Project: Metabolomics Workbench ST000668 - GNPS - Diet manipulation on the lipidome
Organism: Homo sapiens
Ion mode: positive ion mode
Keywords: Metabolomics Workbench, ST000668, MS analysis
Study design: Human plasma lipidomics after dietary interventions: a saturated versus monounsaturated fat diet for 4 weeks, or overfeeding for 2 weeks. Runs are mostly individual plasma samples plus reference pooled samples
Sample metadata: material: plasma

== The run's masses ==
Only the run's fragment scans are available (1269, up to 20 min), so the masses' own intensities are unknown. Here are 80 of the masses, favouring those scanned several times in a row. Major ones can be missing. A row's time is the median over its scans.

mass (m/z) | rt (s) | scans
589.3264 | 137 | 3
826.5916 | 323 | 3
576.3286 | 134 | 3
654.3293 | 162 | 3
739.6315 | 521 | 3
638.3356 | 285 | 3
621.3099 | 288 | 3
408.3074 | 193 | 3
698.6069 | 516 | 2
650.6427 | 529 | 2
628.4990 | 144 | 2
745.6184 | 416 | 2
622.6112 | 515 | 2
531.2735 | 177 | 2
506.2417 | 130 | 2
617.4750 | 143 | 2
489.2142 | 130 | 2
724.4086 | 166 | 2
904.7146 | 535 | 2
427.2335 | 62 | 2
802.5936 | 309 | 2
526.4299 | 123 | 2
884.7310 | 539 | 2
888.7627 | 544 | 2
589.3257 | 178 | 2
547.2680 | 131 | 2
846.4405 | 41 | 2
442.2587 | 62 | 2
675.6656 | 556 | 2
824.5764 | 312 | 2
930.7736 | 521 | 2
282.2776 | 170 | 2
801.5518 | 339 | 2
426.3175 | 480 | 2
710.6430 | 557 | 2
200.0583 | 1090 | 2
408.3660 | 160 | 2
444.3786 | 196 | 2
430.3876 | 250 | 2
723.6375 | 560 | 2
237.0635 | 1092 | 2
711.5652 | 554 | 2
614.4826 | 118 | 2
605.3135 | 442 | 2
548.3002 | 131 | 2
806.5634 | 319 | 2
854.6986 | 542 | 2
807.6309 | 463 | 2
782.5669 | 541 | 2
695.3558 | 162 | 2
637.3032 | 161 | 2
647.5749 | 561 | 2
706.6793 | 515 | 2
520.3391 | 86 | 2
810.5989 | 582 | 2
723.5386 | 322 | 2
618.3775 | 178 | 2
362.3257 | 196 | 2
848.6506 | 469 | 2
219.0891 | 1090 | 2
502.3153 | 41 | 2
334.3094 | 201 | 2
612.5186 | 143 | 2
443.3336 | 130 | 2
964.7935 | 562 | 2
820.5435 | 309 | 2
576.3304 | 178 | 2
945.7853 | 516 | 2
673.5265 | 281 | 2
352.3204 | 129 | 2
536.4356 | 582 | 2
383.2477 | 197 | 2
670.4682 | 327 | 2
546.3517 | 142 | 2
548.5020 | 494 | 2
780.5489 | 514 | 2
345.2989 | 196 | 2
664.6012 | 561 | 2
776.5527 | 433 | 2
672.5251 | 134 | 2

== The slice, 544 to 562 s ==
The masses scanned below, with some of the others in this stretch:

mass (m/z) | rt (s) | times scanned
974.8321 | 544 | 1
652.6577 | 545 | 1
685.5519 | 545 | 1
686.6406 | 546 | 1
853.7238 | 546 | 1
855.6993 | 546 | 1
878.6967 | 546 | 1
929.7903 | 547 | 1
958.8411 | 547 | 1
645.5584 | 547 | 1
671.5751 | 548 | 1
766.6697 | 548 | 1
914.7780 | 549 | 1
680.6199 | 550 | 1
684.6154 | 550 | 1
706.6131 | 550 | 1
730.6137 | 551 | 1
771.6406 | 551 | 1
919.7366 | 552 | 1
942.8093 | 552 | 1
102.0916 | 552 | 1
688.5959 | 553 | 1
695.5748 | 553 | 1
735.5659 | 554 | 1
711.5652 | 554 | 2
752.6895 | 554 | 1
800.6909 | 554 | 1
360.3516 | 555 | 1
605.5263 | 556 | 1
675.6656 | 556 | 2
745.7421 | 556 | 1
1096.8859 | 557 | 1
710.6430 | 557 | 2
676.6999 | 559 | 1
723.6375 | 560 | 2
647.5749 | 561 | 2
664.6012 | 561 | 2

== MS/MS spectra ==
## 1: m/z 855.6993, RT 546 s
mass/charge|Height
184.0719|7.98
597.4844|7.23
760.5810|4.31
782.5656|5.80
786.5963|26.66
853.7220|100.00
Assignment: Ion formula probably C50H97NO7P+. What was isolated is the M+1 isotope of that ion.

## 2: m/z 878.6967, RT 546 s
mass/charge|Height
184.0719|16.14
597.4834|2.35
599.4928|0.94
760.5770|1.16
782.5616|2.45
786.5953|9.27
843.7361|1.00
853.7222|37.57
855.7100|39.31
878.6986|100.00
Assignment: Ion formula probably C52H97NO7P+. This scan alone may not settle the call.

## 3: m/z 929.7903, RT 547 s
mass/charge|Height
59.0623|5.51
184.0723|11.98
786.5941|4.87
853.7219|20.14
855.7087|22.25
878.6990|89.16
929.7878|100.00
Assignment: The ion is C57H105N2O7+. Another ion of the same compound would help confirm this.

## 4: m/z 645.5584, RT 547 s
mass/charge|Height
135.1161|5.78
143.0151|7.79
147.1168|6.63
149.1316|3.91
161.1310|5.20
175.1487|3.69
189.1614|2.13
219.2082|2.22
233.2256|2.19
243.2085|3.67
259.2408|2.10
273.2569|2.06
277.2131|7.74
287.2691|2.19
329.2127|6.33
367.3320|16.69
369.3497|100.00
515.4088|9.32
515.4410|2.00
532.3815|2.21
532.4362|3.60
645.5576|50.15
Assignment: Tentatively the lipid CE 18:4 (C45H72O2, [M+H]+). Estimated probability 0.59.
Annotated peaks:
- 645.5576 C45H73O2+ (precursor)
- 369.3497 C27H45+
- 161.1310 C12H17+
- 147.1168 C11H15+
- 135.1161 C10H15+

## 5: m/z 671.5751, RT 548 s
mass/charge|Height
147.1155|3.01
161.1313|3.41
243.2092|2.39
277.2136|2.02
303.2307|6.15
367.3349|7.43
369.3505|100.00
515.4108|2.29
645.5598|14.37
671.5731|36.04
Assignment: Probably CE 20:5, C47H74O2, as [M+H]+. Estimated probability 0.74.
Annotated peaks:
- 671.5731 C47H75O2+ (precursor)
- 645.5598 C45H73O2+
- 369.3505 C27H45+
- 367.3349 C27H43+
- 303.2307 C20H31O2+

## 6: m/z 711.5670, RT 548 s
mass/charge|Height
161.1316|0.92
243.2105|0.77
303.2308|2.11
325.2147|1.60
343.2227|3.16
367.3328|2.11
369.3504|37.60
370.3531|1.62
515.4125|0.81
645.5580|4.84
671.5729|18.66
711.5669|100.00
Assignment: Probably CE 20:4;O, C47H76O3, as [M+Na]+. Estimated probability 0.83.
Annotated peaks:
- 711.5669 C47H76NaO3+ (precursor)
- 343.2227 C20H32NaO3+
- 303.2308 C20H31O2+

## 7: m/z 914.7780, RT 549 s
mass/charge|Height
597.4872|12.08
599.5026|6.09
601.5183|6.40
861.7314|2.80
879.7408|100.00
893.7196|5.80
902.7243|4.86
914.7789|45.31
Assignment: Ion formula probably C57H104NO7+.
Annotated peaks:
- 914.7789 C57H104NO7+ (precursor)
- 879.7408 C57H99O6+
- 601.5183 C39H69O4+
- 599.5026 C39H67O4+
- 597.4872 C39H65O4+

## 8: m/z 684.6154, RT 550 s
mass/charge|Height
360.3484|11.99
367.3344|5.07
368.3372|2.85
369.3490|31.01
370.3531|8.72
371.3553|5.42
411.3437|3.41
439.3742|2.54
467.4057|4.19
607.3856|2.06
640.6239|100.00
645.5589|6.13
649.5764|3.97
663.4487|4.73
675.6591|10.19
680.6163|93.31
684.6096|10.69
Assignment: The ion is C41H82NO6+. This scan alone may not settle the call. Estimated probability 0.93.
Annotated peaks:
- 684.6096 C41H82NO6+ (precursor)
- 640.6239 C40H82NO4+
- 467.4057 C29H55O4+
- 369.3490 C27H45+
- 367.3344 C27H43+
- 360.3484 C21H46NO3+

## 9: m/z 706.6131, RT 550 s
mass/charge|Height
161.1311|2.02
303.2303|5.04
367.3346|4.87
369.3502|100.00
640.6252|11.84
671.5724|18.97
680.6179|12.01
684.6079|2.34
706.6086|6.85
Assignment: Appears at about the same time as scan 6, and together they fit one molecule, C47H76O3, as [M+Na]+ there and [M+NH4]+ here. Lipid CE 20:4;O (C47H76O3, [M+NH4]+); chains and positions are not fixed. Estimated probability 0.96.
Annotated peaks:
- 706.6086 C47H80NO3+ (precursor)
- 671.5724 C47H75O2+
- 369.3502 C27H45+
- 367.3346 C27H43+
- 303.2303 C20H31O2+

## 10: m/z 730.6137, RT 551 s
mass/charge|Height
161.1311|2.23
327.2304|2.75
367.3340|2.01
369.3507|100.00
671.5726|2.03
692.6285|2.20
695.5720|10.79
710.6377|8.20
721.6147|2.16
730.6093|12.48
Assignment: Probably CE 22:6;O, C49H76O3, as [M+NH4]+. Estimated probability 0.84.
Annotated peaks:
- 730.6093 C49H80NO3+ (precursor)
- 695.5720 C49H75O2+
- 369.3507 C27H45+

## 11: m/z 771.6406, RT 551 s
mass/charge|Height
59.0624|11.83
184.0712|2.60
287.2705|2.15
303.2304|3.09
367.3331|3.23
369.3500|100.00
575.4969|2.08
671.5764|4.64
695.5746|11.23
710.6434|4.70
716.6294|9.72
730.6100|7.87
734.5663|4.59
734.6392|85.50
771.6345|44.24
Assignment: Tentatively the lipid SM 39:2;O2 (C44H87N2O6P, [M+H]+). This scan alone may not settle the call. Estimated probability 0.63.
Annotated peaks:
- 771.6345 C44H88N2O6P+ (precursor)
- 730.6100 C42H85NO6P+
- 716.6294 C42H87NO5P+
- 695.5746 C42H80O5P+
- 369.3500 C27H45+

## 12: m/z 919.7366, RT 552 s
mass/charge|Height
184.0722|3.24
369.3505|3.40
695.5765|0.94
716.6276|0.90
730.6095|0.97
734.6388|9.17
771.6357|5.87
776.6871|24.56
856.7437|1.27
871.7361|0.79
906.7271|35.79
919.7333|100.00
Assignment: Ion formula probably C57H100NaO7+.
Annotated peaks:
- 919.7333 C57H100NaO7+ (precursor)
- 906.7271 C56H99NaO7+•

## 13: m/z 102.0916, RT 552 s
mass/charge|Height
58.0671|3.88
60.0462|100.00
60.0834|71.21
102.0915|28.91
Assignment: Ion formula probably C5H12NO+. Some main peaks are unassigned, so the spectrum may be mixed.

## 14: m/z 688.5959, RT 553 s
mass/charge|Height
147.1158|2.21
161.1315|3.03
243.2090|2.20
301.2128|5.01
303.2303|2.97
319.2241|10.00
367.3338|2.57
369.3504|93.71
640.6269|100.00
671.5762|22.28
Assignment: Ion formula probably C47H78NO2+. Estimated probability 0.66.
Annotated peaks:
- 671.5762 C47H75O2+
- 369.3504 C27H45+

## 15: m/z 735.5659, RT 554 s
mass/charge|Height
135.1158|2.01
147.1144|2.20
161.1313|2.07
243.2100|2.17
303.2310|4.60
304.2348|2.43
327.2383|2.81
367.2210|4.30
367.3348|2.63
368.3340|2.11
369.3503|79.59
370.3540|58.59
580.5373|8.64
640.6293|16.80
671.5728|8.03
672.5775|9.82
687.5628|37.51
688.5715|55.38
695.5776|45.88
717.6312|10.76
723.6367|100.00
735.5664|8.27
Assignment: Elutes with scan 10, and together they fit one molecule, C49H76O3, as [M+NH4]+ there and [M+Na]+ here. The ion is then C49H76NaO3+.

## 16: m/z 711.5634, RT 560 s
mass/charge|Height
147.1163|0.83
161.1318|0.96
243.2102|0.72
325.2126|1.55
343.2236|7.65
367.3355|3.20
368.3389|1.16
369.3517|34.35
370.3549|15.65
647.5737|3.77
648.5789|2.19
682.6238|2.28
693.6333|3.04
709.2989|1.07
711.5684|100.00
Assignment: Probably CE 20:4;O, C47H76O3, as [M+Na]+. Another ion of the same compound would help confirm this. Estimated probability 0.70.
Annotated peaks:
- 711.5684 C47H76NaO3+ (precursor)
- 369.3517 C27H45+
- 367.3355 C27H43+
- 325.2126 C20H30NaO2+

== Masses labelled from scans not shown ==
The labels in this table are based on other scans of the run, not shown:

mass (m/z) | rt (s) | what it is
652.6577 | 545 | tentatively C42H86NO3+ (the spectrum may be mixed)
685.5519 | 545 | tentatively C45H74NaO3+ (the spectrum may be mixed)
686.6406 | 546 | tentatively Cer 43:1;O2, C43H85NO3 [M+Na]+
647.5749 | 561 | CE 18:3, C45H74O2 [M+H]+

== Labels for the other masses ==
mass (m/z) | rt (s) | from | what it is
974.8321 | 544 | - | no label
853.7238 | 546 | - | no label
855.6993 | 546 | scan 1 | perhaps an isotope peak of C50H97NO7P+
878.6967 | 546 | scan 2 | tentatively C52H97NO7P+
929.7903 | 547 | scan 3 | probably C57H105N2O7+
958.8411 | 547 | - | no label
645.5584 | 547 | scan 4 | tentatively CE 18:4, C45H72O2 [M+H]+
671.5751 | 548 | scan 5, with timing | likely CE 20:5, C47H74O2 [M+H]+, though it may just be [M+H-H2O]+ of the molecule that gives 706.6131 (CE 20:4;O)
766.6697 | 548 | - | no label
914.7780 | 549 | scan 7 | tentatively C57H104NO7+
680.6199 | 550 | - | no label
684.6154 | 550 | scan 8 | probably C41H82NO6+
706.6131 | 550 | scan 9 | CE 20:4;O, C47H76O3 [M+NH4]+
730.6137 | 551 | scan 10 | likely CE 22:6;O, C49H76O3 [M+NH4]+
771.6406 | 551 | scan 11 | tentatively SM 39:2;O2, C44H87N2O6P [M+H]+
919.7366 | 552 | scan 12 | tentatively C57H100NaO7+
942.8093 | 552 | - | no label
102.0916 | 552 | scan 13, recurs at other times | tentatively C5H12NO+ (the spectrum may be mixed) (perhaps background, or a peak's tail)
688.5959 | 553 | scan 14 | tentatively C47H78NO2+
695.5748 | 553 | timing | probably [M+H-H2O]+ of the molecule that gives 730.6137 (likely CE 22:6;O)
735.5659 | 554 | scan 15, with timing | probably [M+Na]+ of the molecule that gives 730.6137 (likely CE 22:6;O)
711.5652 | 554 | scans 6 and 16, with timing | probably [M+Na]+ of the molecule that gives 706.6131 (CE 20:4;O)
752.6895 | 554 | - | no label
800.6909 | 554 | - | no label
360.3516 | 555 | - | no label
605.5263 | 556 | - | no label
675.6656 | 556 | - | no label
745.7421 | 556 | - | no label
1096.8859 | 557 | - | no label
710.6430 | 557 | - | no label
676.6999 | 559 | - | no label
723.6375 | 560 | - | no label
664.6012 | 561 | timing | probably [M+NH4]+ of the molecule that gives 647.5749 (CE 18:3)

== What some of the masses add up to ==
- At 550 s, 2 masses probably come from one molecule, CE 20:4;O (C47H76O3): 706.6131 [M+NH4]+ and 711.5652 [M+Na]+.
- At 551 s, 3 masses probably come from one molecule, likely CE 22:6;O (C49H76O3): 730.6137 [M+NH4]+, 735.5659 [M+Na]+ and 695.5748 [M+H-H2O]+.
- At 561 s, 2 masses probably come from one molecule, CE 18:3 (C45H74O2): 647.5749 [M+H]+ and 664.6012 [M+NH4]+.